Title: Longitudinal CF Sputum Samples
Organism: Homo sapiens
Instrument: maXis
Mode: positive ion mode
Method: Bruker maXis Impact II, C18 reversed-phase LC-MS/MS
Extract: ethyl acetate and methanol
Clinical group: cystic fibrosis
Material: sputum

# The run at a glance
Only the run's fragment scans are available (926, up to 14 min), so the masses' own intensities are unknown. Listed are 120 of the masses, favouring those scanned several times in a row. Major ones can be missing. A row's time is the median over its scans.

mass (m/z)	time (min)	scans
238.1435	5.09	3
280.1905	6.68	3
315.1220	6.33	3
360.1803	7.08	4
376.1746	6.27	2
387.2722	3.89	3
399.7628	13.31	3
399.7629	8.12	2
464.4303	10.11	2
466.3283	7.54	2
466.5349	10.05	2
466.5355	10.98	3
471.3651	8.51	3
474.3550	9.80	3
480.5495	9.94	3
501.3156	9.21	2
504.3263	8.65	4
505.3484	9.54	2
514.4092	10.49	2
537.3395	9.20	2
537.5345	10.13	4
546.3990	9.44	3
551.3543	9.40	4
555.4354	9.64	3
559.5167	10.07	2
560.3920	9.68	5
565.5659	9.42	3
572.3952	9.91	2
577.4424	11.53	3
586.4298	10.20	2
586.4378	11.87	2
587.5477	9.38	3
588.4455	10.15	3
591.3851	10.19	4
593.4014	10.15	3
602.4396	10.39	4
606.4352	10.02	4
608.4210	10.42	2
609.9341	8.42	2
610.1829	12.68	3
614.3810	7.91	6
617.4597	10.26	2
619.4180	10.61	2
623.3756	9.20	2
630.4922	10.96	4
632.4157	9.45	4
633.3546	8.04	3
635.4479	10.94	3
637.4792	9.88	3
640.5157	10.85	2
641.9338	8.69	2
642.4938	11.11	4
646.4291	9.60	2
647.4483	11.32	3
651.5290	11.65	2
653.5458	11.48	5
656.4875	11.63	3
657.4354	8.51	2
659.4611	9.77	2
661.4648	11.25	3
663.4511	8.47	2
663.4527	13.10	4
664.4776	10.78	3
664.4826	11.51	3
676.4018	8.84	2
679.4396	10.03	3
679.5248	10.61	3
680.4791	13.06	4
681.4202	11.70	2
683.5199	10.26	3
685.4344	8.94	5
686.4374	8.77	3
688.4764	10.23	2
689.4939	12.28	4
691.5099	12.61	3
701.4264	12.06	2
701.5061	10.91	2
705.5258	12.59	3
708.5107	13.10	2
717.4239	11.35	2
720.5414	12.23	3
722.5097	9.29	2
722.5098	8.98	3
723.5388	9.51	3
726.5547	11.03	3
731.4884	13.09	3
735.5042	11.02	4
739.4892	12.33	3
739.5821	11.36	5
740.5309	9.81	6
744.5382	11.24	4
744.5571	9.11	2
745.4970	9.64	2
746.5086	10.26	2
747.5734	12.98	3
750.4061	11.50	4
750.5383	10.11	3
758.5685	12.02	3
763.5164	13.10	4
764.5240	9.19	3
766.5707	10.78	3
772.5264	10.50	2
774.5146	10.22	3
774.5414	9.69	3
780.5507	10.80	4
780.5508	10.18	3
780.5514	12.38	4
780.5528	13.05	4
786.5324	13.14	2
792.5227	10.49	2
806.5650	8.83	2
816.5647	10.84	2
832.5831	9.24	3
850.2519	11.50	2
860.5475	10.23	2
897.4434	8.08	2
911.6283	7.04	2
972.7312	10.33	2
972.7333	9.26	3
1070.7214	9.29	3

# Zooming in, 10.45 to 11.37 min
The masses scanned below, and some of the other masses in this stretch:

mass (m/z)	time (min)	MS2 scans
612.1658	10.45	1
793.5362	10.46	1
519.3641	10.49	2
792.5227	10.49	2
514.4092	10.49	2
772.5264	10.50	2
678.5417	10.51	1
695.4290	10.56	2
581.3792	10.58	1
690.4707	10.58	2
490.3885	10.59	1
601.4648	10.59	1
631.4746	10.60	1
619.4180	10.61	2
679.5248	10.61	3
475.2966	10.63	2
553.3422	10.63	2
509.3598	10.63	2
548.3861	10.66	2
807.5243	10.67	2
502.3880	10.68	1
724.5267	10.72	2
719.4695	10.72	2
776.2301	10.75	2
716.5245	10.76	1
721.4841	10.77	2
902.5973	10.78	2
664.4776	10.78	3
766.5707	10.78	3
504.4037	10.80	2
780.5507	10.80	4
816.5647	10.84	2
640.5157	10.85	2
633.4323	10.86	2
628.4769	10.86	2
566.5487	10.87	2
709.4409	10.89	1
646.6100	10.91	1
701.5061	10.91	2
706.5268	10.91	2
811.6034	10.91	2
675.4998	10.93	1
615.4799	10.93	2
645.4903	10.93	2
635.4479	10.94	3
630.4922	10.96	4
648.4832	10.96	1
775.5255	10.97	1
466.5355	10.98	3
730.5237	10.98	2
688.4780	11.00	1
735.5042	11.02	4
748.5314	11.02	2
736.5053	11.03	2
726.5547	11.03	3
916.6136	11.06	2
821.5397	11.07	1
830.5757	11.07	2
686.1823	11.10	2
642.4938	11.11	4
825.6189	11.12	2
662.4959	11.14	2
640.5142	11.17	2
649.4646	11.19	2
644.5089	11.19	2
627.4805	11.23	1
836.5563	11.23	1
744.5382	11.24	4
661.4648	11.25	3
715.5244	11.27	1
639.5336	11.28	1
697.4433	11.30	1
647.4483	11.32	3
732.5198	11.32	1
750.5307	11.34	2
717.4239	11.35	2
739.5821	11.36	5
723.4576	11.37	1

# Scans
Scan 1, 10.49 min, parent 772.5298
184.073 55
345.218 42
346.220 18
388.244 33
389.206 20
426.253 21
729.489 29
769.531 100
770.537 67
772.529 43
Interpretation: Ion formula probably C43H76NNaO7P+. This ion alone may not settle the call.

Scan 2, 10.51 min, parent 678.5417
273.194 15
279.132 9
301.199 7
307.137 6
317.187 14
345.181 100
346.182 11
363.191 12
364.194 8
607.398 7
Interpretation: Candidate ion formulas, none certain: C37H77NO7P+, score 0.33. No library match.

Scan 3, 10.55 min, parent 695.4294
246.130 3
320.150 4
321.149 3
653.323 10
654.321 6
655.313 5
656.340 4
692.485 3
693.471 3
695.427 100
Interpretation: No confident formula. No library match.

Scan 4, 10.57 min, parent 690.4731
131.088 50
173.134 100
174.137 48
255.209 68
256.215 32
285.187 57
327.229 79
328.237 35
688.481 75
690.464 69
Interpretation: No confident formula. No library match.

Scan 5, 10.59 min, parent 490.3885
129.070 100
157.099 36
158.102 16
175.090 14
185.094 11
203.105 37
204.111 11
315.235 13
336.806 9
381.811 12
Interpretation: Ion formula probably C30H52NO4+. (p = 0.63).
Assigned peaks:
- 203.105 C13H15O2+
- 157.099 C12H13+
- 129.070 C10H9+

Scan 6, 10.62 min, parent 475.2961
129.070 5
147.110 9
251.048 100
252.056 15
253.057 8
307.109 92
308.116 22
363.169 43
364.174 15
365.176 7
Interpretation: Ion C28H44O4P+, likely [M+H]+ of C28H43O4P; structure open. (p = 0.87).
Assigned peaks:
- 363.169 C20H28O4P+
- 307.109 C16H20O4P+
- 129.070 C10H9+

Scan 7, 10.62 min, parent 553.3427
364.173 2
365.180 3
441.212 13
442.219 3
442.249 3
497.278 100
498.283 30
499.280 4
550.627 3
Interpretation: Ion C32H51NaO4P+, likely [M+Na]+ of C32H51O4P; structure open. This ion alone may not settle the call. (p = 0.79).
Assigned peaks:
- 497.278 C28H43NaO4P+ loss of C4H8
- 441.212 C24H35NaO4P+

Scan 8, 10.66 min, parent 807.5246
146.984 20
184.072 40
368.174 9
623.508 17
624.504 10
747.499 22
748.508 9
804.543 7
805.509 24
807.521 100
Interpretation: Neutral losses: C2H4O2 to 747.499. No confident formula. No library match.

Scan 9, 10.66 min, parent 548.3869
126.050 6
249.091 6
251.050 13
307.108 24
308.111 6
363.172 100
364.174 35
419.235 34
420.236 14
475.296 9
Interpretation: Comes out with scan 7, and the two masses fit one molecule, C32H51O4P, as [M+Na]+ there and [M+NH4]+ here. That would make the ion C32H55NO4P+.
Assigned peaks:
- 475.296 C28H44O4P+ loss of C4H11N
- 419.235 C24H36O4P+
- 363.172 C20H28O4P+
- 307.108 C16H20O4P+
Structure candidates for C32H51O4P [M+NH4]+, most likely first:
- CCCCOP(=O)(Oc1ccc(C(C)(C)C)cc1C(C)(C)C)Oc1ccc(C(C)(C)C)cc1C(C)(C)C (in silico): 0.13
- none of these: 0.87

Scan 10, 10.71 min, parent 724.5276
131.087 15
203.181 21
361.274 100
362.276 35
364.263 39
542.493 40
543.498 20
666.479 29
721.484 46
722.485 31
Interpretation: Tentatively the lipid PE O-36:5 (C41H74NO7P, [M+H]+). (p = 0.50).
Assigned peaks:
- 666.479 C38H69NO6P+ loss of C3H6O
- 542.493 C36H64NO2+
- 361.274 C23H37O3+

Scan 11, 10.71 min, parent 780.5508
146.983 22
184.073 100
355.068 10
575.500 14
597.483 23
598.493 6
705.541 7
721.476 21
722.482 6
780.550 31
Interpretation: Ion formula probably C42H80NNaO8P+. (p = 0.62).
Assigned peaks:
- 780.550 C42H80NNaO8P+ precursor
- 721.476 C39H71NaO8P+ loss of C3H9N

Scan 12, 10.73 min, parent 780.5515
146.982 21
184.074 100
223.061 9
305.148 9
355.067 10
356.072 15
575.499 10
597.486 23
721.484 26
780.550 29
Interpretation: Likely the lipid PC 36:5 (C44H78NO8P, [M+H]+). (p = 0.83).
Assigned peaks:
- 780.550 C44H79NO8P+ precursor
- 721.484 C41H70O8P+ loss of C3H9N
- 305.148 C14H26O5P+

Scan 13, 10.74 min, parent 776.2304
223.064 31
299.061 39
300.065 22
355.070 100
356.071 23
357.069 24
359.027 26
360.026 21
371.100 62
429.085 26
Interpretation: Reads as siloxane background ion. (p = 0.95)

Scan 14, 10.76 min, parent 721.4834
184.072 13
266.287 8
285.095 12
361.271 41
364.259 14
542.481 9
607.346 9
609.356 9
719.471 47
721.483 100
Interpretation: Candidate ion formulas, none certain: C39H70NaO10+, score 0.08. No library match.

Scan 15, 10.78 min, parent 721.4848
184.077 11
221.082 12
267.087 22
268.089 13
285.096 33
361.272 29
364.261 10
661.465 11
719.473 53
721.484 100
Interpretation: Neutral losses: C2H4O2 to 661.465. No confident formula. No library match.

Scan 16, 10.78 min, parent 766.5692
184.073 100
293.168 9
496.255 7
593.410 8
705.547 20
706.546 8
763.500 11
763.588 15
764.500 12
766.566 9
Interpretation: Level 3: PC O-36:5 | C44H80NO7P | [M+H]+. Sum composition; the individual chains are not resolved.
Assigned peaks:
- 766.566 C44H81NO7P+ precursor
- 706.546 C42H77NO5P+ loss of C2H4O2
- 184.073 C5H15NO4P+

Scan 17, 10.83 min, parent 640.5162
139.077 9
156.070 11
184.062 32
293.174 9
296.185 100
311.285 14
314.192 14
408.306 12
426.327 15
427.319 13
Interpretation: Ion formula probably C37H70NO7+. The call may need more than this one scan. (p = 0.66).
Assigned peaks:
- 296.185 C16H26NO4+
- 293.174 C17H25O4+

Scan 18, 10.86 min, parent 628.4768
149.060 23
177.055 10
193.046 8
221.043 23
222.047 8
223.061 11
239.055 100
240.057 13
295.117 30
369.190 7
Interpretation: Ion formula probably C35H66NO8+. (p = 0.64).
Assigned peaks:
- 295.117 C15H19O6+
- 239.055 C11H11O6+
- 223.061 C11H11O5+
- 221.043 C11H9O5+
- 177.055 C10H9O3+
- 149.060 C9H9O2+

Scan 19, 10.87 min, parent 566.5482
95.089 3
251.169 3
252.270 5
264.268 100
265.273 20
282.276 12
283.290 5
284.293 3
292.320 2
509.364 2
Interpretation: Lipid: Cer 18:1;O2/18:0 (C36H71NO3, [M+H]+).
Assigned peaks:
- 282.276 C18H36NO+
- 264.268 C18H34N+
- 252.270 C17H34N+

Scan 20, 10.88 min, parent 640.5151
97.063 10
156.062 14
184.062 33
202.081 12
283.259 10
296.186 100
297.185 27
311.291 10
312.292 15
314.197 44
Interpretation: Ion formula probably C37H70NO7+. (p = 0.60).
Assigned peaks:
- 314.197 C16H28NO5+
- 297.185 C20H25O2+
- 296.186 C16H26NO4+
- 97.063 C6H9O+

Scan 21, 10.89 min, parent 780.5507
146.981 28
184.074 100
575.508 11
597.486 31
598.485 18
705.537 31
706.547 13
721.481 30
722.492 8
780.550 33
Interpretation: Ion formula probably C42H80NNaO8P+. (p = 0.62). Class: Glycerophospholipids.
Assigned peaks:
- 780.550 C42H80NNaO8P+ precursor
- 721.481 C39H71NaO8P+ loss of C3H9N
- 706.547 C40H78NNaO5P+ loss of C2H2O3
- 146.981 C2H5NaO4P+

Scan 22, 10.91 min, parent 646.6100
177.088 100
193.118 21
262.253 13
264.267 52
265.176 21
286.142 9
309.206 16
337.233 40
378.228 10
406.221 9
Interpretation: ceramide; Cer 18:1;O2/24:2; C42H79NO3; [M+H]+.
Assigned peaks:
- 264.267 C18H34N+
- 262.253 C18H32N+

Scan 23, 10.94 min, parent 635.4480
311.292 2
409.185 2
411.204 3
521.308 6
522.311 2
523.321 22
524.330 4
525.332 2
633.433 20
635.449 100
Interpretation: Candidate ion formulas, none certain: C37H63O8+, score 0.33. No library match.

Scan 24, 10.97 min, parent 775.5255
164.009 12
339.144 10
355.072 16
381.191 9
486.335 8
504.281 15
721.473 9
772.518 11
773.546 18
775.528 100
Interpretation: No confident formula. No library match.

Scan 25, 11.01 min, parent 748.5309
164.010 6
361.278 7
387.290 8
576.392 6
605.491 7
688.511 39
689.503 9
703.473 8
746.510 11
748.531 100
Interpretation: Neutral losses: C2H7N to 703.473, C2H4O2 to 688.511. No confident formula. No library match.

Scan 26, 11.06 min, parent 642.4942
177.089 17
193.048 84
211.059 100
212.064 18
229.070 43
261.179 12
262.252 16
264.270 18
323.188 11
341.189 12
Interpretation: Ion formula probably C36H68NO8+. The call may need more than this one scan. (p = 0.50).
Assigned peaks:
- 264.270 C18H34N+
- 262.252 C18H32N+
- 229.070 C10H13O6+
- 211.059 C10H11O5+
- 193.048 C10H9O4+
- 177.089 C11H13O2+

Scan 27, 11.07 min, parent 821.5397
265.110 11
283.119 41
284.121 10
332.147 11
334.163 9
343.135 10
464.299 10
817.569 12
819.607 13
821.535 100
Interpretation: No confident formula. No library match.

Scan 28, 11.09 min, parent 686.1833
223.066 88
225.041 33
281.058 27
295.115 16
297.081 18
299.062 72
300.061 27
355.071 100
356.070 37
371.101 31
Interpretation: Reads as siloxane background ion. This scan alone may not settle the call. (p = 0.93)

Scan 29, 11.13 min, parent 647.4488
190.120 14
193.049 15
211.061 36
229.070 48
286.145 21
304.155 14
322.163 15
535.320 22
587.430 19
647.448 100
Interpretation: Ion C36H64NaO8+, likely [M+Na]+ of C36H64O8; structure open. This scan alone may not settle the call. (p = 0.79).
Assigned peaks:
- 647.448 C36H64NaO8+ precursor
- 535.320 C28H48NaO8+
- 229.070 C10H13O6+
- 211.061 C10H11O5+
- 193.049 C10H9O4+

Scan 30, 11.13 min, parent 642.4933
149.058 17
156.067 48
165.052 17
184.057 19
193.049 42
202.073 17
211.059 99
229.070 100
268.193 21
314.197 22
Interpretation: Ion formula probably C36H68NO8+. The call may need more than this one scan. (p = 0.51).
Assigned peaks:
- 314.197 C16H28NO5+
- 229.070 C10H13O6+
- 211.059 C10H11O5+
- 193.049 C10H9O4+
- 149.058 C9H9O2+

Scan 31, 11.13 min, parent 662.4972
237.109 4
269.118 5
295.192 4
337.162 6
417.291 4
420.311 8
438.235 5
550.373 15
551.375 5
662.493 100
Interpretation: Ion C37H69NNaO7+, likely [M+Na]+ of C37H69NO7; structure open. This ion alone may not settle the call. (p = 0.84).
Assigned peaks:
- 662.493 C37H69NNaO7+ precursor
- 550.373 C29H53NNaO7+
- 269.118 C17H17O3+
- 237.109 C11H18NaO4+

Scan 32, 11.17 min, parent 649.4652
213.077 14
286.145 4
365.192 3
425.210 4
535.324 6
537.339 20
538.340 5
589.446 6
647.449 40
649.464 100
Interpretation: Ion formula probably C36H66NaO8+. This ion alone may not settle the call. (p = 0.53).
Assigned peaks:
- 649.464 C36H66NaO8+ precursor
- 537.339 C28H50NaO8+
- 535.324 C28H48NaO8+
- 425.210 C20H34NaO8+
- 365.192 C18H30NaO6+
- 213.077 C10H13O5+

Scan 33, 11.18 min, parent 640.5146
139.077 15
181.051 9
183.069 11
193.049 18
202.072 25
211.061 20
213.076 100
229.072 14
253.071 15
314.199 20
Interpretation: Appears at about the same time as scan 31, and together they fit one molecule, C37H69NO7, as [M+Na]+ there and [M+H]+ here. That would make the ion C37H70NO7+.
Assigned peaks:
- 253.071 C12H13O6+
- 213.076 C10H13O5+
- 211.061 C10H11O5+
- 202.072 C8H12NO5+
- 193.049 C10H9O4+

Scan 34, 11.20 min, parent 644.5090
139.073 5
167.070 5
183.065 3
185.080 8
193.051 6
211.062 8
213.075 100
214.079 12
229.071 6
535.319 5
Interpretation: Ion C36H70NO8+, likely [M+NH4]+ of C36H66O8; structure open. (p = 0.74).
Assigned peaks:
- 229.071 C10H13O6+
- 213.075 C10H13O5+
- 185.080 C9H13O4+
- 167.070 C9H11O3+

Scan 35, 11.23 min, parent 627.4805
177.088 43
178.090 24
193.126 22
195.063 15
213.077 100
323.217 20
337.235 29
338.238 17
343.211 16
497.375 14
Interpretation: Ion formula probably C36H67O8+. This ion alone may not settle the call. Some main peaks are unassigned, so the spectrum may be mixed.

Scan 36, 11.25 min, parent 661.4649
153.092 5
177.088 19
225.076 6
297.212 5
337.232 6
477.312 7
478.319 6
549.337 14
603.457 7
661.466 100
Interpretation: Fragments with one fitting formula: 153.092 C9H13O2+. No confident formula. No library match.

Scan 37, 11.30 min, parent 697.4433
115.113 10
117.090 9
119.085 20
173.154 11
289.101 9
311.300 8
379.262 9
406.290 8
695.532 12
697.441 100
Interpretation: Fragments with one fitting formula: 119.085 C9H11+. No confident formula. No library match.

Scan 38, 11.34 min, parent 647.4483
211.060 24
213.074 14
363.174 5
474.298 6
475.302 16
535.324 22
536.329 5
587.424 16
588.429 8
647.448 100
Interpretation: Ion C36H64NaO8+, likely [M+Na]+ of C36H64O8; structure open. This scan alone may not settle the call. (p = 0.81).
Assigned peaks:
- 647.448 C36H64NaO8+ precursor
- 587.424 C34H60NaO6+ loss of C2H4O2
- 535.324 C28H48NaO8+
- 475.302 C26H44NaO6+
- 363.174 C18H28NaO6+
- 211.060 C10H11O5+

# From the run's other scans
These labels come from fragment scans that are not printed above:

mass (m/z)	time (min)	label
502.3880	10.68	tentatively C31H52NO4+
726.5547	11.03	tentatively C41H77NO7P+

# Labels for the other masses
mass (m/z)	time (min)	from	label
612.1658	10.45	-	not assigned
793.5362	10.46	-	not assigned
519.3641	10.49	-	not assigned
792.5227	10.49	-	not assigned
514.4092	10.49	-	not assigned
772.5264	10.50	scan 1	tentatively C43H76NNaO7P+
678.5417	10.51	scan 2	not assigned
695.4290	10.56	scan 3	not assigned
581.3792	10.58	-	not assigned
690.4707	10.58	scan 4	not assigned
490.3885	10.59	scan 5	tentatively C30H52NO4+
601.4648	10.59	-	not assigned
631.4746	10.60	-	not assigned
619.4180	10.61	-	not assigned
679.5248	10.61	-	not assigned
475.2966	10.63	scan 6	probably C28H43O4P [M+H]+
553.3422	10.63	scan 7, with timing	probably [M+Na]+ of the molecule that gives 548.3861 (C32H51O4P)
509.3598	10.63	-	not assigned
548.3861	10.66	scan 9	probably C32H51O4P [M+NH4]+
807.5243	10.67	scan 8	not assigned
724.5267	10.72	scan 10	tentatively PE O-36:5, C41H74NO7P [M+H]+
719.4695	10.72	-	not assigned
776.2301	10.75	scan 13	probably a siloxane background ion
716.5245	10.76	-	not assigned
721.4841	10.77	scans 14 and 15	not assigned
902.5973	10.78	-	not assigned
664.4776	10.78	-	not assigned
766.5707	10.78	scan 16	PC O-36:5, C44H80NO7P [M+H]+
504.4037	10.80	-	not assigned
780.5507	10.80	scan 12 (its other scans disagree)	likely PC 36:5, C44H78NO8P [M+H]+
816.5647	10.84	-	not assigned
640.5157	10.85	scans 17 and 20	tentatively C37H70NO7+
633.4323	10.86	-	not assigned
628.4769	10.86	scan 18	tentatively C35H66NO8+
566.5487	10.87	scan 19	Cer 18:1;O2/18:0, C36H71NO3 [M+H]+
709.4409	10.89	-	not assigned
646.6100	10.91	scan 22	Cer 18:1;O2/24:2, C42H79NO3 [M+H]+
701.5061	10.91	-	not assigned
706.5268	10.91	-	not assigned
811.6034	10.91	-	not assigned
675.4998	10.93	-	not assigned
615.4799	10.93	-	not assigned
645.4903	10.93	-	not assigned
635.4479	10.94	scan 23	not assigned
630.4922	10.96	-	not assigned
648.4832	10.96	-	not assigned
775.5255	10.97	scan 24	not assigned
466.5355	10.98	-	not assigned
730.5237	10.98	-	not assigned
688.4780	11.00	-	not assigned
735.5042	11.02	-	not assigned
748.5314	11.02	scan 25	not assigned
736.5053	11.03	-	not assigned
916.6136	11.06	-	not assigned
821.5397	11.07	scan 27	not assigned
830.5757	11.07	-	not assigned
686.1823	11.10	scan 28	probably a siloxane background ion
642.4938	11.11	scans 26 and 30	tentatively C36H68NO8+
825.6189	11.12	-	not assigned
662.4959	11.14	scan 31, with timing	probably [M+Na]+ of the molecule that gives 640.5142 (C37H69NO7)
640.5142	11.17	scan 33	probably C37H69NO7 [M+H]+
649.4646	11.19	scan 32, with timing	probably [M+Na]+ of the molecule that gives 644.5089 (C36H66O8)
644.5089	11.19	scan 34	probably C36H66O8 [M+NH4]+
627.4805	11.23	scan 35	tentatively C36H67O8+ (the spectrum may be mixed)
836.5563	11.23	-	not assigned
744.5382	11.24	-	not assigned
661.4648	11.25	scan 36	not assigned
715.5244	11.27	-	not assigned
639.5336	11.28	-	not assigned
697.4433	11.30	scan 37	not assigned
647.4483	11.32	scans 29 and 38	probably C36H64O8 [M+Na]+
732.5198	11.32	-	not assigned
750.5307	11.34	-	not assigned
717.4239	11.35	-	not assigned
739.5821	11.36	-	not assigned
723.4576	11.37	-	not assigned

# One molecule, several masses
- At 10.66 min, 2 masses probably come from one molecule, C32H51O4P: 548.3861 [M+NH4]+ and 553.3422 [M+Na]+.
- At 11.17 min, 2 masses probably come from one molecule, C37H69NO7: 640.5142 [M+H]+ and 662.4959 [M+Na]+.
- At 11.19 min, 2 masses probably come from one molecule, C36H66O8: 644.5089 [M+NH4]+ and 649.4646 [M+Na]+.